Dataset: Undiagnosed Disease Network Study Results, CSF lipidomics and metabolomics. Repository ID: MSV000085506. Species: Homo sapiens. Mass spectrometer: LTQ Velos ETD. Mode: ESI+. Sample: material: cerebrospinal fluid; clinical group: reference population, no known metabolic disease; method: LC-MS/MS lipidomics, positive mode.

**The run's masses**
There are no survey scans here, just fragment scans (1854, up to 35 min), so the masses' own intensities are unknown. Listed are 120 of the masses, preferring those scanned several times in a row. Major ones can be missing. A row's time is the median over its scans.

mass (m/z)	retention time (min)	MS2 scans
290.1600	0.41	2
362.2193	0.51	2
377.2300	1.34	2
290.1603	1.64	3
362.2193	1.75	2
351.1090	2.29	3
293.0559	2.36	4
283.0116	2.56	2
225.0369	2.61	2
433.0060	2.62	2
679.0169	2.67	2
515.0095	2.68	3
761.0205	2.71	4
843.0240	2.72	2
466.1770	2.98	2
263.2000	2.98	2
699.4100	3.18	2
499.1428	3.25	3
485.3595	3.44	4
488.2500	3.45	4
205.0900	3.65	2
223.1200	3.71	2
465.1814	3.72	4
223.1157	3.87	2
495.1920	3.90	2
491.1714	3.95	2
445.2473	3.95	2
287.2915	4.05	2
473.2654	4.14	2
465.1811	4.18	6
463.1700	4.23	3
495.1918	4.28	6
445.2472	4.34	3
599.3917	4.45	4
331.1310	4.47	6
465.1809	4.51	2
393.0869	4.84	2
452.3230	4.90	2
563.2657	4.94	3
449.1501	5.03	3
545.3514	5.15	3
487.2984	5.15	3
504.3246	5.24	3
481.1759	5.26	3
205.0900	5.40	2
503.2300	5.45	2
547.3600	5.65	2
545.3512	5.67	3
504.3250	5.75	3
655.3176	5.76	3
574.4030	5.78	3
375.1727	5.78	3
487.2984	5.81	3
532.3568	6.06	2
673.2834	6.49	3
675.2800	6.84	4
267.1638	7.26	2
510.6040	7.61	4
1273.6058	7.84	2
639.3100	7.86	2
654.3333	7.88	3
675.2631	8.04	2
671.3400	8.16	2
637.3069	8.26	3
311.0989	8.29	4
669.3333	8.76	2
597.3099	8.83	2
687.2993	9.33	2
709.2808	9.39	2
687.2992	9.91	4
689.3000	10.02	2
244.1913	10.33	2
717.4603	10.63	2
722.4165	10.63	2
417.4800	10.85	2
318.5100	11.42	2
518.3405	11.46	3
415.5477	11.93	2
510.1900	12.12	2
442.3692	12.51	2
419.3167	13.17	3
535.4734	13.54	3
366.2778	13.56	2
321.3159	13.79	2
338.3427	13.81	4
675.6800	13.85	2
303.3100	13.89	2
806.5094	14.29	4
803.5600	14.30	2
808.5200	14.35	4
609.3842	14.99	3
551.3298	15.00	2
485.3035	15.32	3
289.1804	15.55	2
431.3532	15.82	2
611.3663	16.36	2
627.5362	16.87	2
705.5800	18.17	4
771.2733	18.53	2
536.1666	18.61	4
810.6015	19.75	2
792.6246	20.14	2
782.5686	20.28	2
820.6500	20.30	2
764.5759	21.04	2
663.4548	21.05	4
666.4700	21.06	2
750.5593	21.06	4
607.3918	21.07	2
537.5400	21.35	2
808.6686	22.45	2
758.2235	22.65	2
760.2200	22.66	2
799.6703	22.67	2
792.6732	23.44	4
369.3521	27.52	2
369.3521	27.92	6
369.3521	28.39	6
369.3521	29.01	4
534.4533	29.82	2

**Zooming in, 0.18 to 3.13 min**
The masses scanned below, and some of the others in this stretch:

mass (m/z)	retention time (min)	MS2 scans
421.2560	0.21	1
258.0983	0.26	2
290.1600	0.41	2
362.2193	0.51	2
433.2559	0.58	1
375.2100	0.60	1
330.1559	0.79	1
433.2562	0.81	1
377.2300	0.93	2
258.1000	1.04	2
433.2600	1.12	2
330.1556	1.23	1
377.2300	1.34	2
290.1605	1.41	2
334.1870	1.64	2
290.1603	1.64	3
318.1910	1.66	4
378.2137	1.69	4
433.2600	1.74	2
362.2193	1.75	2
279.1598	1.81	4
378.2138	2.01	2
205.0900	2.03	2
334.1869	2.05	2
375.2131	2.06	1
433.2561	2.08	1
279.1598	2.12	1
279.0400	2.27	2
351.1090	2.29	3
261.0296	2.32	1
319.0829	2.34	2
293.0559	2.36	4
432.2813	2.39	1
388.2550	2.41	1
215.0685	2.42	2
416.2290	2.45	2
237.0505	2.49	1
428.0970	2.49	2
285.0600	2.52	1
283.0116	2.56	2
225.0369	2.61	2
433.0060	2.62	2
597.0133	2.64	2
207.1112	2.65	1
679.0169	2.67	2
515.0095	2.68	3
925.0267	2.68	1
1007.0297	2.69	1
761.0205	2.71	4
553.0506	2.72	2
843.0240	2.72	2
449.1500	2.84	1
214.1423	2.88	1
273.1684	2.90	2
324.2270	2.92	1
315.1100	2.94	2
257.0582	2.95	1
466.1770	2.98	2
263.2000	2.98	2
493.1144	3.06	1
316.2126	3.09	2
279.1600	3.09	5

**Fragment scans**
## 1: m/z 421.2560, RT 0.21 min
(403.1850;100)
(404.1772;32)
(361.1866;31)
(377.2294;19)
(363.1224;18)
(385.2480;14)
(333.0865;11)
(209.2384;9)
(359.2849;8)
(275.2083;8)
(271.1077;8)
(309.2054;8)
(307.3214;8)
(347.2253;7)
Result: No formula scored well. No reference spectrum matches.

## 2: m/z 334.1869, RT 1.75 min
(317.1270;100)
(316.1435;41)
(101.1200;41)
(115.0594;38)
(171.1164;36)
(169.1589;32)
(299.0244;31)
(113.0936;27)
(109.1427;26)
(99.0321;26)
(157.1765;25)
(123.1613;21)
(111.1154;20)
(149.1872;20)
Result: By mass alone: 169.1589 C11H21O+. No formula scored well. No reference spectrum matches.

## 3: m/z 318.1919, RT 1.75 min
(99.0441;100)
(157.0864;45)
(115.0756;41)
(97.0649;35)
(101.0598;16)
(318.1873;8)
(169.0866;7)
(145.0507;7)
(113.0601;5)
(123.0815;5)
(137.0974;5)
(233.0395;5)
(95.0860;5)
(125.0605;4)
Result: C15H28NO6+; most likely C15H24O6 as [M+NH4]+. No structure assigned.
Structure candidates for C15H24O6 [M+NH4]+, most likely first: CC=COC1C(C2COC(C)(C)O2)OC2OC(C)(C)OC21 (0.11) | none of these (0.89)
Fragment ions: 169.0866 C9H13O3+ | 157.0864 C8H13O3+ | 145.0507 C6H9O4+ | 125.0605 C7H9O2+ | 123.0815 C8H11O+ | 115.0756 C6H11O2+ | 113.0601 C6H9O2+ | 101.0598 C5H9O2+ | 99.0441 C5H7O2+ | 97.0649 C6H9O+ | 95.0860 C7H11+

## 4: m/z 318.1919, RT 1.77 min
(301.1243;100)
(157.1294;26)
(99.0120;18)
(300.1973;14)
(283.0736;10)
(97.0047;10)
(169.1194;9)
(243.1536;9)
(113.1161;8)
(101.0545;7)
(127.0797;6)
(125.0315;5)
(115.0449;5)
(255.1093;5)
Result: Ion formula C15H28NO6+; adduct and structure open. This scan alone may not settle the call. Much of the strong signal is not assigned to this ion.

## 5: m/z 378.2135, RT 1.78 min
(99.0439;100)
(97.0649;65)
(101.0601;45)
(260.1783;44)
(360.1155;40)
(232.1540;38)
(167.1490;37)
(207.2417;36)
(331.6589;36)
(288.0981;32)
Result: Best ion formula, uncertain: C18H28N5O4+. This scan alone may not settle the call.
Fragment ions: 232.1540 C11H22NO4+ | 101.0601 C5H9O2+ | 99.0439 C5H7O2+ | 97.0649 C6H9O+

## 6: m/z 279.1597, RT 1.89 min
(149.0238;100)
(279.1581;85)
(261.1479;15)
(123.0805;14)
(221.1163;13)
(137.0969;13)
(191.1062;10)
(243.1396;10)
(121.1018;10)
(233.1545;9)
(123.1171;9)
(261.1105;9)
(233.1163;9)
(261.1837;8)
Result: C16H23O4+; most likely C16H22O4 as [M+H]+. No structure assigned.
Structure candidates for C16H22O4 [M+H]+, most likely first: Dibutyl phthalate, CCCCOC(=O)c1ccccc1C(=O)OCCCC (0.16) | Octyl hydrogen phthalate, CCCCCCCCOC(=O)c1ccccc1C(=O)O (0.08) | none of these (0.76)
Fragment ions: 279.1581 C16H23O4+ (precursor) | 233.1545 C15H21O2+ (loss of CH2O2) | 191.1062 C12H15O2+ (loss of C4H8O2) | 149.0238 C8H5O3+ | 137.0969 C9H13O+ | 123.1171 C9H15+ | 123.0805 C8H11O+ | 121.1018 C9H13+

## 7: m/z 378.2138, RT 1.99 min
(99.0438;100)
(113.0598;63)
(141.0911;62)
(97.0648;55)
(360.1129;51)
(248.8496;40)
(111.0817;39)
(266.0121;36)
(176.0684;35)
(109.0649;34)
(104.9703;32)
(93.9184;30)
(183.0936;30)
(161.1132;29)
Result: Best ion formula, uncertain: C17H32NO8+. This scan alone may not settle the call.
Fragment ions: 141.0911 C8H13O2+ | 113.0598 C6H9O2+ | 109.0649 C7H9O+ | 99.0438 C5H7O2+ | 97.0648 C6H9O+

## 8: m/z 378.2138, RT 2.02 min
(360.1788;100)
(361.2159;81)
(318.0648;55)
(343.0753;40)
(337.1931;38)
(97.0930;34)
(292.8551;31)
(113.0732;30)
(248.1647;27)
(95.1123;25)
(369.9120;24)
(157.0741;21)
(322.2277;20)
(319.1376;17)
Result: Best ion formula, uncertain: C17H32NO8+. This scan alone may not settle the call. Much of the strong signal is not assigned to this ion.

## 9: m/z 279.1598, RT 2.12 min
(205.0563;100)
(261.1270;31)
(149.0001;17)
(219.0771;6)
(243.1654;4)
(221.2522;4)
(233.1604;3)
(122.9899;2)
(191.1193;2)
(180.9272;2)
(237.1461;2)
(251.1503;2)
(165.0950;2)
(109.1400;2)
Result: Ion formula C16H23O4+; adduct and structure open. This scan alone may not settle the call. Much of the strong signal is not assigned to this ion.

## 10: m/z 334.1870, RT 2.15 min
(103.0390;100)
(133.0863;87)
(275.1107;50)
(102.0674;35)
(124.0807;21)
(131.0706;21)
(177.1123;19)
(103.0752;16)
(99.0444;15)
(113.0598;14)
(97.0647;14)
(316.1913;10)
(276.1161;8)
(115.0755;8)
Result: C15H28NO7+; most likely C15H24O7 as [M+NH4]+. No structure assigned. This scan alone may not settle the call.
Fragment ions: 177.1123 C8H17O4+ | 133.0863 C6H13O3+ | 131.0706 C6H11O3+ | 115.0755 C6H11O2+ | 113.0598 C6H9O2+ | 103.0752 C5H11O2+ | 103.0390 C4H7O3+ | 99.0444 C5H7O2+ | 97.0647 C6H9O+

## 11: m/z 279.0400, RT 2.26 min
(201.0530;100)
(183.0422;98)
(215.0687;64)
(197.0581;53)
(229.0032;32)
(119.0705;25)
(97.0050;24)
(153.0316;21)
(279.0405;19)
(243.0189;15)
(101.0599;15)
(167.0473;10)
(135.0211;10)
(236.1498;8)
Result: Losses from the precursor: 2 H2O to 243.0189. Candidate ion formulas, none certain: C6H17O8P2+ 0.78; C11H13NaO5P+ 0.08. If right, neutral C6H16O8P2, [M+H]+. Under C6H17O8P2+: fragment formulas: 243.0189 C6H13O6P2+, 229.0032 C5H11O6P2+, 197.0581 C6H14O5P+, 183.0422 C5H12O5P+, 167.0473 C5H12O4P+, 153.0316 C4H10O4P+, 135.0211 C4H8O3P+, 119.0705 C5H11O3+, 101.0599 C5H9O2+, 97.0050 CH6O3P+. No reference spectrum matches.

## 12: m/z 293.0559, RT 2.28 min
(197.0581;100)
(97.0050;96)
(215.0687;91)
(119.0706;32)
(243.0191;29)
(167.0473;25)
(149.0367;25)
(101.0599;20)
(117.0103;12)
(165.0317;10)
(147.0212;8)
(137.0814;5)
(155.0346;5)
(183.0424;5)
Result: By mass alone: 137.0814 C5H13O4+, 119.0706 C5H11O3+, 101.0599 C5H9O2+. Candidate ion formulas, none certain: C7H19O8P2+ 0.34; C13H15ClNaO4+ 0.13. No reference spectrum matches.

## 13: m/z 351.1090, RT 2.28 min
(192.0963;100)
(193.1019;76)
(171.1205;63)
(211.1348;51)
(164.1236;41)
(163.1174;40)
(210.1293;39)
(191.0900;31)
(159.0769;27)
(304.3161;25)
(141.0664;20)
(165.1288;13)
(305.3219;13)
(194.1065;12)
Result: By mass alone: 159.0769 C6H11N2O3+, 141.0664 C6H9N2O2+. No formula scored well. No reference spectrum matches.

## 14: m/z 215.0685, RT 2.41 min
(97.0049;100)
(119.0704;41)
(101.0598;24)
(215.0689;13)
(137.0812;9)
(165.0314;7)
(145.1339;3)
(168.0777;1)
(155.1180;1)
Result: Best ion formula, uncertain: C6H16O6P+. Class: Organic phosphonic acids and derivatives.
Fragment ions: 215.0689 C6H16O6P+ (precursor) | 165.0314 C5H10O4P+ | 119.0704 C5H11O3+ (loss of CH5O3P) | 101.0598 C5H9O2+ | 97.0049 CH6O3P+

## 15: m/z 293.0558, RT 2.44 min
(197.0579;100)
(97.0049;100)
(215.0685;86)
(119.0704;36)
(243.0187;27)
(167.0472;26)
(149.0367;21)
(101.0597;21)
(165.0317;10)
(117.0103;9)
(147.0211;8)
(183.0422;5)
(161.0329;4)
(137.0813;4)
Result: By mass alone: 119.0704 C5H11O3+, 101.0597 C5H9O2+. Candidate ion formulas, none certain: C7H19O8P2+ 0.36; C12H15NaO5P+ 0.11. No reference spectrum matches.

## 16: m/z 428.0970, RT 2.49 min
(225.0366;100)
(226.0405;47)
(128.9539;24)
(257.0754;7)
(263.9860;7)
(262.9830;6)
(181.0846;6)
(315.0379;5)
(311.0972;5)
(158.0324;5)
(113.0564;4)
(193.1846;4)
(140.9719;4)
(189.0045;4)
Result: Best ion formula, uncertain: C21H23BrN3O2+. This scan alone may not settle the call.
Fragment ions: 315.0379 C17H16BrO+

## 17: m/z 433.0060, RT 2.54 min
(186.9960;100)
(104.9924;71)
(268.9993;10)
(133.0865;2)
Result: Reads as salt cluster ion (C10H15O10Na6+).

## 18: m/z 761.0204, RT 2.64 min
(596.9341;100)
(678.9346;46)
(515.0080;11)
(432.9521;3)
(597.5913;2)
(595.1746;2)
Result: Reads as salt cluster ion (C18H27O18Na10+). This scan alone may not settle the call.

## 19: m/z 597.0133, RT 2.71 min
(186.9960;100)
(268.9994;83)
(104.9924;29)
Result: Reads as salt cluster ion (C14H21O14Na8+).

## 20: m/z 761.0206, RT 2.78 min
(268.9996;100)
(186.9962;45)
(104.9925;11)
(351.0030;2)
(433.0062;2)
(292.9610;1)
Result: Reads as salt cluster ion (C18H27O18Na10+).

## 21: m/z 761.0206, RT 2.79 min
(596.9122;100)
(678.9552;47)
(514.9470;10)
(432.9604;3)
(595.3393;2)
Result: Reads as salt cluster ion (C18H27O18Na10+). This scan alone may not settle the call.

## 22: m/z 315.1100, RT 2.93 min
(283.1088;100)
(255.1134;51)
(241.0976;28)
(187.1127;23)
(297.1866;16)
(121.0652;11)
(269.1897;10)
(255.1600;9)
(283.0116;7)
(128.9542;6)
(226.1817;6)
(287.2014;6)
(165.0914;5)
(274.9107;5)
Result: By mass alone: 165.0914 C10H13O2+, 121.0652 C8H9O+. No formula scored well. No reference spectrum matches.

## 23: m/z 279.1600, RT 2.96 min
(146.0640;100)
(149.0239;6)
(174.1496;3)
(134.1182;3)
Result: Ion formula C16H23O4+; adduct and structure open. This scan alone may not settle the call.

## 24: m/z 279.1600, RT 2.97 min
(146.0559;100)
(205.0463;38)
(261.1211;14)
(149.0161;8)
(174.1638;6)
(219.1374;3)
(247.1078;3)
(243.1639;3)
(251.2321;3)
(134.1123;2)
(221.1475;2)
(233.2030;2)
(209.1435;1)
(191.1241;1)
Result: Ion formula C16H23O4+; adduct and structure open. This scan alone may not settle the call.

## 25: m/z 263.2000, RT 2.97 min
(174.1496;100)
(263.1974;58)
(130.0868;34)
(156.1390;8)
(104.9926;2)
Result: Best ion formula, uncertain: C12H27N2O4+.
Structure candidates for C12H26N2O4 [M+H]+, most likely first: 1,4,10,13-Tetraoxa-7,16-diazacyclooctadecane, C1COCCOCCNCCOCCOCCN1 (0.13) | none of these (0.87)
Fragment ions: 263.1974 C12H27N2O4+ (precursor) | 174.1496 C9H20NO2+ (loss of C3H7NO2) | 156.1390 C9H18NO+ | 130.0868 C6H12NO2+

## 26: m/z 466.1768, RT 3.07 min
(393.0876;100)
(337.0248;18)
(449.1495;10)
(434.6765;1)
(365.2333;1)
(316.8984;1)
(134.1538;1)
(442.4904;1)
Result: Losses from the precursor: NH3 to 449.1495. Candidate ion formulas, none certain: C28H24N3O4+ 0.81. Under C28H24N3O4+: fragment formulas: 449.1495 C28H21N2O4+, 393.0876 C24H13N2O4+. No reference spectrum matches.

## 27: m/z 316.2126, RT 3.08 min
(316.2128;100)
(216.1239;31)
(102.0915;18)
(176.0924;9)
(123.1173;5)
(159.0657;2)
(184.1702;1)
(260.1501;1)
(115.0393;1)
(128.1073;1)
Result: [M+H]+ of C16H29NO5; best candidate, uncertain: COC(=O)CCC(=O)OCCN1C(C)(C)CC(O)CC1(C)C.
Structure candidates for C16H29NO5 [M+H]+, most likely first: COC(=O)CCC(=O)OCCN1C(C)(C)CC(O)CC1(C)C (0.63) | C=C(CC(=O)OC)OOCCN1C(C)(C)CC(O)CC1(C)C (0.06) | COC(=O)CCC(=O)OCCN1C(C)(C)CCC(O)C1(C)C (0.03) | none of these (0.28)
Fragment ions: 316.2128 C16H30NO5+ (precursor) | 216.1239 C10H18NO4+ | 184.1702 C11H22NO+ | 176.0924 C7H14NO4+ | 159.0657 C7H11O4+ | 123.1173 C9H15+ | 102.0915 C5H12NO+

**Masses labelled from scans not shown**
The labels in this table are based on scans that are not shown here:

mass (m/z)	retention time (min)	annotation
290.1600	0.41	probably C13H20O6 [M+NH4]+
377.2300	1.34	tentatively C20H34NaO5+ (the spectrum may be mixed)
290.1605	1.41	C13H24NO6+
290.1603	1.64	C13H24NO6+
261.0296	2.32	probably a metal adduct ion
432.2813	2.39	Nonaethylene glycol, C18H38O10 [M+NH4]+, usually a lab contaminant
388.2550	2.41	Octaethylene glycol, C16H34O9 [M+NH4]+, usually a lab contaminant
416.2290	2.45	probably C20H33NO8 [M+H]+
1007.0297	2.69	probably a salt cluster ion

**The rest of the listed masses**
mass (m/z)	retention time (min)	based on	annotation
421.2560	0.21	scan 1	unknown
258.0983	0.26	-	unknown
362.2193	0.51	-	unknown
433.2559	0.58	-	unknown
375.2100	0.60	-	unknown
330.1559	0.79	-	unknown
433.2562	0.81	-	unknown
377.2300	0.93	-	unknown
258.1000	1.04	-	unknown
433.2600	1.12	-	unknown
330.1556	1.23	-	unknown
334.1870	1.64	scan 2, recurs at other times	unknown (perhaps background, or a peak's tail)
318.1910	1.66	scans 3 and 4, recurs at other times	probably C15H24O6 [M+NH4]+ (perhaps background, or a peak's tail)
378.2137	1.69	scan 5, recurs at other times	tentatively C18H28N5O4+ (perhaps background, or a peak's tail)
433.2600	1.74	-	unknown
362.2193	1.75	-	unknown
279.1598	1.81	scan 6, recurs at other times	probably C16H22O4 [M+H]+ (perhaps background, or a peak's tail)
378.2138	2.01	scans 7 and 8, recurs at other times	tentatively C17H32NO8+ (perhaps background, or a peak's tail)
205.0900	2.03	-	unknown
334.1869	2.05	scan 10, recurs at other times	probably C15H24O7 [M+NH4]+ (perhaps background, or a peak's tail)
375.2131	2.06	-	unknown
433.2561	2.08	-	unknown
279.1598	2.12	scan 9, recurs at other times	probably C16H23O4+ (the spectrum may be mixed) (perhaps background, or a peak's tail)
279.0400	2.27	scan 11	unknown
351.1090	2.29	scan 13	unknown
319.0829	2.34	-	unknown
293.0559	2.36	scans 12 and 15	unknown
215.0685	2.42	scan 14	tentatively C6H16O6P+
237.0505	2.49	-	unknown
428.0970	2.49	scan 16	tentatively C21H23BrN3O2+
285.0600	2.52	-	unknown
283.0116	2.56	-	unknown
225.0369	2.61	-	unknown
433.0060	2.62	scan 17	probably a salt cluster ion
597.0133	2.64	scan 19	probably a salt cluster ion
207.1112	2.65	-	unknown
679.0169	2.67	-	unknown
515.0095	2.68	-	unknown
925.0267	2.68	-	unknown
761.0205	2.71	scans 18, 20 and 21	probably a salt cluster ion
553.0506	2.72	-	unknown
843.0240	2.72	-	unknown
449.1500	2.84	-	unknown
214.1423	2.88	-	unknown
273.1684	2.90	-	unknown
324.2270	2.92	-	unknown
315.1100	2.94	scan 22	unknown
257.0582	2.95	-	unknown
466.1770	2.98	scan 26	unknown
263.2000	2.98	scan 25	tentatively C12H27N2O4+
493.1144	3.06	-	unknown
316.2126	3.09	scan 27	tentatively COC(=O)CCC(=O)OCCN1C(C)(C)CC(O)CC1(C)C, C16H29NO5 [M+H]+, usually a lab contaminant
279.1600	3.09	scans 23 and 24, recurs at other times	probably C16H23O4+ (perhaps background, or a peak's tail)